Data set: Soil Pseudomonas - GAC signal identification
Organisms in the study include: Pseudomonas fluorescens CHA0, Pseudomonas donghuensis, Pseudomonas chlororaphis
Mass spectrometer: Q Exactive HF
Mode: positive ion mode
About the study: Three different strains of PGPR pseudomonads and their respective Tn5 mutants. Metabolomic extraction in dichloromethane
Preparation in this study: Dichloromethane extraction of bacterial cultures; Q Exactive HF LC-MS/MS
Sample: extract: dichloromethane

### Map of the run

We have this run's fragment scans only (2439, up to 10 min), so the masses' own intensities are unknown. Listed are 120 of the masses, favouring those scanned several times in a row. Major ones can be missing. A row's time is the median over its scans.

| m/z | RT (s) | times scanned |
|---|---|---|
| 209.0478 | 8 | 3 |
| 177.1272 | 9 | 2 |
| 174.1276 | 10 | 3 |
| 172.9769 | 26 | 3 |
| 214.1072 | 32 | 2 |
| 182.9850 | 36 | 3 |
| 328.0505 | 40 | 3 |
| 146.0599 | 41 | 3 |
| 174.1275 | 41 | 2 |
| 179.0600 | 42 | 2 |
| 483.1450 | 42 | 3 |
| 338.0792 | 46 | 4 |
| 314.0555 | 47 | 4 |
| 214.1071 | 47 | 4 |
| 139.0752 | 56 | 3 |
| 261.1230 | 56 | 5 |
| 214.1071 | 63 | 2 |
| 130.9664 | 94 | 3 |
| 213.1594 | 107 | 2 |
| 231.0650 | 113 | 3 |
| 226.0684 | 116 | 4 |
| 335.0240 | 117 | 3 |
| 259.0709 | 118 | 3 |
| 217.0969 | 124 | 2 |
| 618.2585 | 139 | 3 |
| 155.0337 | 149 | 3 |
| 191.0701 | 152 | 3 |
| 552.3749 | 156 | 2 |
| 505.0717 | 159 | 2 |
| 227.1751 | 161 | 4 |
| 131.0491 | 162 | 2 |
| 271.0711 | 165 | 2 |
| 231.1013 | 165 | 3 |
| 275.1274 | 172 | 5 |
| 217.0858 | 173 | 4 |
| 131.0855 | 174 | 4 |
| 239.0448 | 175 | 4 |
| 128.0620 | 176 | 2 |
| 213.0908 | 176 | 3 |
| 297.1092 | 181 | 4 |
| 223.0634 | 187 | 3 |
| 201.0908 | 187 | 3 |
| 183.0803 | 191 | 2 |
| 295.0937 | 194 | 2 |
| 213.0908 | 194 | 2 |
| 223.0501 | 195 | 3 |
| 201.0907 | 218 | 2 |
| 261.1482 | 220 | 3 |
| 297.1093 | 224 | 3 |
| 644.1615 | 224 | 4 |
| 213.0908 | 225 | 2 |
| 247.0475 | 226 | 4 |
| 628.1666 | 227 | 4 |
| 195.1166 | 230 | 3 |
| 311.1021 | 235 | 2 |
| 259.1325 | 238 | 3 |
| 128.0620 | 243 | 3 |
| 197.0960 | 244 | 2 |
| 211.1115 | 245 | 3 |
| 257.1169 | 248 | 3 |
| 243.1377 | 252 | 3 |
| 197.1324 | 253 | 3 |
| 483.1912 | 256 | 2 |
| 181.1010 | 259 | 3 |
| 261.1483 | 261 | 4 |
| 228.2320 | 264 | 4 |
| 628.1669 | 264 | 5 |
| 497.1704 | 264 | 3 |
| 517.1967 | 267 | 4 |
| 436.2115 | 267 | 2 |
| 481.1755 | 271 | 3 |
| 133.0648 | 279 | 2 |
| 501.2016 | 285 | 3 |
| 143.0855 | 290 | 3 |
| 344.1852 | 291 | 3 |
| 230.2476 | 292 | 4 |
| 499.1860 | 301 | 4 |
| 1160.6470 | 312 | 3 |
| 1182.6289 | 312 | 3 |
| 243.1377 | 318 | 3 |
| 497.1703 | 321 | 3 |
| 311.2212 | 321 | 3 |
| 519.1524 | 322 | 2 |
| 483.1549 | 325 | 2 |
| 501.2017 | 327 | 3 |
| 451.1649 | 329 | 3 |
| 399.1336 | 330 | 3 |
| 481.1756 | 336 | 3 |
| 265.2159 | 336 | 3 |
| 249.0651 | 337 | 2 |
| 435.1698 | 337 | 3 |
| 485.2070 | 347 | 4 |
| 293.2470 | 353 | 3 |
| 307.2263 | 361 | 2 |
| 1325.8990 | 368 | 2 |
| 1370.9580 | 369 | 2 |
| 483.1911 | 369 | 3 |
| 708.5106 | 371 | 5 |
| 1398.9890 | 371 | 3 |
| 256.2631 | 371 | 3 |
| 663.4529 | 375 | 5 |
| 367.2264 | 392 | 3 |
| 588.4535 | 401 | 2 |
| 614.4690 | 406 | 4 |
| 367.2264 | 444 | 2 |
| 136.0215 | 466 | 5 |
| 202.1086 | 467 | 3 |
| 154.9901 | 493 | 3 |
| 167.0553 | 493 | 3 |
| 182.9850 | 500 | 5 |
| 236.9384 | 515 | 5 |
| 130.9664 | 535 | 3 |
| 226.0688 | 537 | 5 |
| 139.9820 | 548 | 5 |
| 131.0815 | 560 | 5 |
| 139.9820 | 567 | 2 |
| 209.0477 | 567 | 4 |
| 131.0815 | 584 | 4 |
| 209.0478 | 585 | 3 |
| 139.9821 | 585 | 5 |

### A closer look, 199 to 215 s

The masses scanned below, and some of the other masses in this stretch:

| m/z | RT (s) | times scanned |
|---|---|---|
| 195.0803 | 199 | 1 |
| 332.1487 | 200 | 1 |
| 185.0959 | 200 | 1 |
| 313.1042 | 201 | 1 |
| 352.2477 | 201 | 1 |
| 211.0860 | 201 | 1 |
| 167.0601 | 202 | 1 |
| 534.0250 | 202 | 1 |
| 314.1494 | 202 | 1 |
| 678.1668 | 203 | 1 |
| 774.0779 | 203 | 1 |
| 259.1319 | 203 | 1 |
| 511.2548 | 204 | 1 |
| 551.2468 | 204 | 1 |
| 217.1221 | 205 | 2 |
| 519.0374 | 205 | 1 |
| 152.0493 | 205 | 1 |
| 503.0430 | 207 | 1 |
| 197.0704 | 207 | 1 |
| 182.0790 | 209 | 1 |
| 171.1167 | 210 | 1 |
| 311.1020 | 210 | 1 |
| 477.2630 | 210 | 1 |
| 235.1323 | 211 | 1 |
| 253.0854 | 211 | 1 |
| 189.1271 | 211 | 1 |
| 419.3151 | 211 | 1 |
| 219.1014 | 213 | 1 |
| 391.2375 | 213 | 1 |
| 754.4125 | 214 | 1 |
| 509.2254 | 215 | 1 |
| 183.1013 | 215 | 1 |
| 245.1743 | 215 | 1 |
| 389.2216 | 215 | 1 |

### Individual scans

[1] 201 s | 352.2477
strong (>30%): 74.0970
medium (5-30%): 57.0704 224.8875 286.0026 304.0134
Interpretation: The ion is C20H34NO4+.
Annotated peaks:
  57.0704: C4H9+
  74.0970: C4H12N+

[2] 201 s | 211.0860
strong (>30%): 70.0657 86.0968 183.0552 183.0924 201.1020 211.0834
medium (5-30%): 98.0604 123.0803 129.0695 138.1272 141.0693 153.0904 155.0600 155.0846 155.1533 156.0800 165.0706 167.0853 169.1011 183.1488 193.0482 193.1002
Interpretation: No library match. No confident formula. Mass differences fit CO to 183.0924, C2H4 to 183.0552. Fragments with one fitting formula: 129.0695 C10H9+, 86.0968 C5H12N+. Commonly read as 86.0968 (leucine or isoleucine immonium), though other structures fit.

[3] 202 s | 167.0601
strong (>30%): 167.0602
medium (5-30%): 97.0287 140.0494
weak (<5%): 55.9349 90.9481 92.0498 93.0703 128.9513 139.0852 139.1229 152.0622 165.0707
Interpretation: The ion is C11H7N2+. Possibly formed in the source.
Annotated peaks:
  140.0494: C10H6N+ loss of HCN
  167.0602: C11H7N2+ precursor

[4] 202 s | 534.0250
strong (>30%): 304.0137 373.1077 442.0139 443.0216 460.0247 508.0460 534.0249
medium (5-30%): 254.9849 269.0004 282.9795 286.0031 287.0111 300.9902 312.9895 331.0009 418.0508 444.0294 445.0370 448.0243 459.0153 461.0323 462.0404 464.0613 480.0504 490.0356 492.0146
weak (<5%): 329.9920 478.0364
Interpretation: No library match. No confident formula. Mass differences fit C2H2O to 492.0146, CO2 to 490.0356, C2H2O3 to 460.0247.

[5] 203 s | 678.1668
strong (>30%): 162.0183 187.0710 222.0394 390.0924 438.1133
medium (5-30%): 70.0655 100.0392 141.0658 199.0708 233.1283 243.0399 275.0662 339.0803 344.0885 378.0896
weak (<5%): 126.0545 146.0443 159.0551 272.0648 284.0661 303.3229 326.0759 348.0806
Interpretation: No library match. No confident formula. Fragments with one fitting formula: 141.0658 C6H9N2O2+, 100.0392 C4H6NO2+, 70.0655 C4H8N+.

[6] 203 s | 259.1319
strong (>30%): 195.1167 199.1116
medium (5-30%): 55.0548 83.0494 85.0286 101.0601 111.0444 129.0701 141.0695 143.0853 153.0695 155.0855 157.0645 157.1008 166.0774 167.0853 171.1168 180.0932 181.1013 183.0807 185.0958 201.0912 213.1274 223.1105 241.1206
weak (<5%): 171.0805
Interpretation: Likely formula C16H18O3 ([M+H]+, ion C16H19O3+).
Annotated peaks:
  55.0548: C4H7+
  83.0494: C5H7O+
  85.0286: C4H5O2+
  101.0601: C5H9O2+
  111.0444: C6H7O2+
  129.0701: C10H9+
  141.0695: C11H9+
  143.0853: C11H11+
  153.0695: C12H9+
  155.0855: C12H11+
  157.0645: C11H9O+
  157.1008: C12H13+
  167.0853: C13H11+ loss of C3H8O3
  171.0805: C12H11O+ loss of C4H8O2
  171.1168: C13H15+ loss of C3H4O3
  181.1013: C14H13+ loss of C2H6O3
  183.0807: C13H11O+ loss of C3H8O2
  185.0958: C13H13O+ loss of C3H6O2
  195.1167: C15H15+ loss of CH2O2 + H2O
  199.1116: C14H15O+ loss of C2H4O2
  201.0912: C13H13O2+ loss of C3H6O
  213.1274: C15H17O+ loss of CH2O2

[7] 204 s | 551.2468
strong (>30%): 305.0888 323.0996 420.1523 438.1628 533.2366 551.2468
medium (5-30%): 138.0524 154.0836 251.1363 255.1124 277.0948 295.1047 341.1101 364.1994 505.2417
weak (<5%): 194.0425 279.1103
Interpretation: Likely formula C27H36N4O7 ([M+Na]+, ion C27H36N4NaO7+).
Annotated peaks:
  138.0524: C5H9NNaO2+
  154.0836: C6H13NNaO2+
  194.0425: C7H9NNaO4+
  251.1363: C11H20N2NaO3+
  255.1124: C15H15N2O2+
  277.0948: C15H14N2NaO2+
  279.1103: C15H16N2NaO2+
  305.0888: C13H13N4O5+
  364.1994: C20H27N3NaO2+
  420.1523: C21H23N3NaO5+
  438.1628: C21H25N3NaO6+
  505.2417: C26H34N4NaO5+ loss of CH2O2
  533.2366: C27H34N4NaO6+ loss of H2O
  551.2468: C27H36N4NaO7+ precursor

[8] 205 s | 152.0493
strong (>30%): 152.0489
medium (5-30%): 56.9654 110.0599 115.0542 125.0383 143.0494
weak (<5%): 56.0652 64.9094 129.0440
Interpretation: Tentative composition C11H6N+.

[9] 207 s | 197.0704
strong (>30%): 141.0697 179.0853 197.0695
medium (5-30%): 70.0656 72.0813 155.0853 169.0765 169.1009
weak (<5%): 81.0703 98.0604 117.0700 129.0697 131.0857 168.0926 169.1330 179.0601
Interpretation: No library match. No confident formula. Mass differences fit CO to 169.0765. Fragments with one fitting formula: 169.0765 C11H9N2+, 141.0697 C11H9+, 129.0697 C10H9+, 117.0700 C9H9+, 72.0813 C4H10N+, 70.0656 C4H8N+.

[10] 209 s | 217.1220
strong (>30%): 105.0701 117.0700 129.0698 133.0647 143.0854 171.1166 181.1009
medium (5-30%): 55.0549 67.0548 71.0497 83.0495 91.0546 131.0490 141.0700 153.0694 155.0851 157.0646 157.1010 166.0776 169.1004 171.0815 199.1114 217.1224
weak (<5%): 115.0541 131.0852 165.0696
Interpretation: The ion is C14H17O2+.
Annotated peaks:
  55.0549: C4H7+
  67.0548: C5H7+
  71.0497: C4H7O+
  83.0495: C5H7O+
  91.0546: C7H7+
  105.0701: C8H9+
  115.0541: C9H7+
  117.0700: C9H9+
  129.0698: C10H9+ loss of C4H8O2
  131.0490: C9H7O+ loss of C5H10O
  131.0852: C10H11+ loss of C4H6O2
  133.0647: C9H9O+ loss of C5H8O
  141.0700: C11H9+ loss of C3H8O2
  143.0854: C11H11+ loss of C3H6O2
  153.0694: C12H9+
  155.0851: C12H11+ loss of C2H6O2
  157.0646: C11H9O+ loss of C3H8O
  157.1010: C12H13+ loss of C2H4O2
  165.0696: C13H9+
  166.0776: C13H10+•
  169.1004: C13H13+ loss of CH4O2
  171.0815: C12H11O+ loss of C2H6O
  171.1166: C13H15+ loss of CH2O2
  181.1009: C14H13+ loss of 2 H2O
  199.1114: C14H15O+ loss of H2O
  217.1224: C14H17O2+ precursor

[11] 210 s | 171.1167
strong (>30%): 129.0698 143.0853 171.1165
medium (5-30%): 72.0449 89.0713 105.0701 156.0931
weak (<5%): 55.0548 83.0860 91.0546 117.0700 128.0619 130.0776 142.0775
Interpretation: The ion is C13H15+.
Annotated peaks:
  55.0548: C4H7+
  83.0860: C6H11+ loss of C7H4
  91.0546: C7H7+ loss of C6H8
  105.0701: C8H9+ loss of C5H6
  117.0700: C9H9+ loss of C4H6
  129.0698: C10H9+ loss of C3H6
  143.0853: C11H11+ loss of C2H4
  171.1165: C13H15+ precursor

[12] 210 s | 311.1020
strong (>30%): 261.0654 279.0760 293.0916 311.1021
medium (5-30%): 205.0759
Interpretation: Likely formula C17H14N2O4 ([M+H]+, ion C17H15N2O4+).
Candidates for C17H14N2O4 [M+H]+, with the chance of each:
  COC(=O)C(C)c1cccc2nc3c(C(=O)O)cccc3nc12 (in silico) 0.14
  COc1cc(C=Cc2nc3c(C(=O)O)cccc3[nH]2)ccc1O 0.10
  not listed 0.76
Annotated peaks:
  205.0759: C14H9N2+
  261.0654: C16H9N2O2+
  279.0760: C16H11N2O3+ loss of CH4O
  293.0916: C17H13N2O3+ loss of H2O
  311.1021: C17H15N2O4+ precursor

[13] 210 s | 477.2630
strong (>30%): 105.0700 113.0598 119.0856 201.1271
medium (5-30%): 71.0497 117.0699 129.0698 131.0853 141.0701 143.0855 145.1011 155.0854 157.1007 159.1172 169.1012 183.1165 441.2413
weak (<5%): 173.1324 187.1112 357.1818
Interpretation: Tentative composition C30H37O5+.
Annotated peaks:
  71.0497: C4H7O+
  105.0700: C8H9+
  113.0598: C6H9O2+
  117.0699: C9H9+
  119.0856: C9H11+
  129.0698: C10H9+
  131.0853: C10H11+
  141.0701: C11H9+
  143.0855: C11H11+
  145.1011: C11H13+
  155.0854: C12H11+
  157.1007: C12H13+
  159.1172: C12H15+
  169.1012: C13H13+
  173.1324: C13H17+
  183.1165: C14H15+
  187.1112: C13H15O+
  201.1271: C14H17O+

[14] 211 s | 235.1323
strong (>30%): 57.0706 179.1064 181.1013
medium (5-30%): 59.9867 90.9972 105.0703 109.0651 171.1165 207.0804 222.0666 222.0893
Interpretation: Tentative composition C14H19O3+.
Annotated peaks:
  57.0706: C4H9+
  105.0703: C8H9+
  109.0651: C7H9O+
  171.1165: C13H15+ loss of CH2O2 + H2O
  179.1064: C11H15O2+ loss of C3H4O
  181.1013: C14H13+ loss of 3 H2O

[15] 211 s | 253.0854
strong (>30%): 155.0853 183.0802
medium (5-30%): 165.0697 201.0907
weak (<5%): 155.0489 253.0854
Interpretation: The ion is C16H13O3+.
Annotated peaks:
  155.0489: C11H7O+ loss of C5H6O2
  155.0853: C12H11+ loss of C4H2O3
  165.0697: C13H9+ loss of C3H4O3
  183.0802: C13H11O+ loss of C3H2O2
  253.0854: C16H13O3+ precursor

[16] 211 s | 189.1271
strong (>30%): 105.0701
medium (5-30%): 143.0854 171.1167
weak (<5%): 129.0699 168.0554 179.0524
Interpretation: The ion is C13H17O+.
Annotated peaks:
  105.0701: C8H9+ loss of C5H8O
  129.0699: C10H9+ loss of C3H8O
  143.0854: C11H11+ loss of C2H6O
  171.1167: C13H15+ loss of H2O

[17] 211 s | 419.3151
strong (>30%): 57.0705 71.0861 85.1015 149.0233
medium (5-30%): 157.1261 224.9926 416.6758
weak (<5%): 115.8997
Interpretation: Likely formula C26H42O4 ([M+H]+, ion C26H43O4+). Class: Benzene and substituted derivatives.
Annotated peaks:
  57.0705: C4H9+
  71.0861: C5H11+
  85.1015: C6H13+
  149.0233: C8H5O3+

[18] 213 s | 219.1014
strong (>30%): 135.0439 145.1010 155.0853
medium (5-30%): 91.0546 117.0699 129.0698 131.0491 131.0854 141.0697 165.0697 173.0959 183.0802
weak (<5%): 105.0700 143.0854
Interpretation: The ion is C13H15O3+.
Annotated peaks:
  91.0546: C7H7+
  105.0700: C8H9+
  117.0699: C9H9+
  129.0698: C10H9+ loss of C3H6O3
  131.0491: C9H7O+ loss of C4H8O2
  131.0854: C10H11+ loss of C3H4O3
  135.0439: C8H7O2+ loss of C5H8O
  141.0697: C11H9+ loss of C2H6O3
  143.0854: C11H11+ loss of C2H4O3
  145.1010: C11H13+ loss of C2H2O3
  155.0853: C12H11+ loss of CH2O2 + H2O
  165.0697: C13H9+ loss of 3 H2O
  173.0959: C12H13O+ loss of CH2O2
  183.0802: C13H11O+ loss of 2 H2O

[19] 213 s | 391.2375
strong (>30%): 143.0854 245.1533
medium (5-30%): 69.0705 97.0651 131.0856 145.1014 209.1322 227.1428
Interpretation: Tentative composition C25H31N2O2+.
Annotated peaks:
  69.0705: C5H9+
  97.0651: C6H9O+
  131.0856: C10H11+
  143.0854: C11H11+
  145.1014: C11H13+
  209.1322: C16H17+
  227.1428: C16H19O+
  245.1533: C16H21O2+

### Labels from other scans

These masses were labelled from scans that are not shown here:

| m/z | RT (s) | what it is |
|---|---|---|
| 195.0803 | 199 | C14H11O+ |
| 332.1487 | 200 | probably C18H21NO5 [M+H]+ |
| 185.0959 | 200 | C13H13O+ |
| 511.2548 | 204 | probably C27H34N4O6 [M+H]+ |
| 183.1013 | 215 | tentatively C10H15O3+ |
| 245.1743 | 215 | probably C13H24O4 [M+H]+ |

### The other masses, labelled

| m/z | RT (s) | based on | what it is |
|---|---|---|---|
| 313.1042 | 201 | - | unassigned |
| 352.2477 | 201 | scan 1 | C20H34NO4+ |
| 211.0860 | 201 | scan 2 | unassigned |
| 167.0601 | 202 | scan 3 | probably C11H7N2+ |
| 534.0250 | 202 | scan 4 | unassigned |
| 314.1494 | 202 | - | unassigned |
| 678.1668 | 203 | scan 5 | unassigned |
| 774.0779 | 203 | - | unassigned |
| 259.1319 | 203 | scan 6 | probably C16H18O3 [M+H]+ |
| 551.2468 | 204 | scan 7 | probably C27H36N4O7 [M+Na]+ |
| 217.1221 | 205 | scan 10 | C14H17O2+ |
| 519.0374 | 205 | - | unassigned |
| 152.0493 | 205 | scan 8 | tentatively C11H6N+ |
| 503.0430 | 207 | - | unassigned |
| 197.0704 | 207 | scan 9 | unassigned |
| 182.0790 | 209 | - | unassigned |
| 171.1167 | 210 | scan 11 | C13H15+ |
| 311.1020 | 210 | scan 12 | probably C17H14N2O4 [M+H]+ |
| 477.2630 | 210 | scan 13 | tentatively C30H37O5+ |
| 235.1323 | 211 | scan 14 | tentatively C14H19O3+ |
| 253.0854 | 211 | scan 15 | C16H13O3+ |
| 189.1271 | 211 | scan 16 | C13H17O+ |
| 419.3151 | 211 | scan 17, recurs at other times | probably C26H42O4 [M+H]+ (perhaps background, or a peak's tail) |
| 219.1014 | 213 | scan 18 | C13H15O3+ |
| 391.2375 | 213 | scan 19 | tentatively C25H31N2O2+ |
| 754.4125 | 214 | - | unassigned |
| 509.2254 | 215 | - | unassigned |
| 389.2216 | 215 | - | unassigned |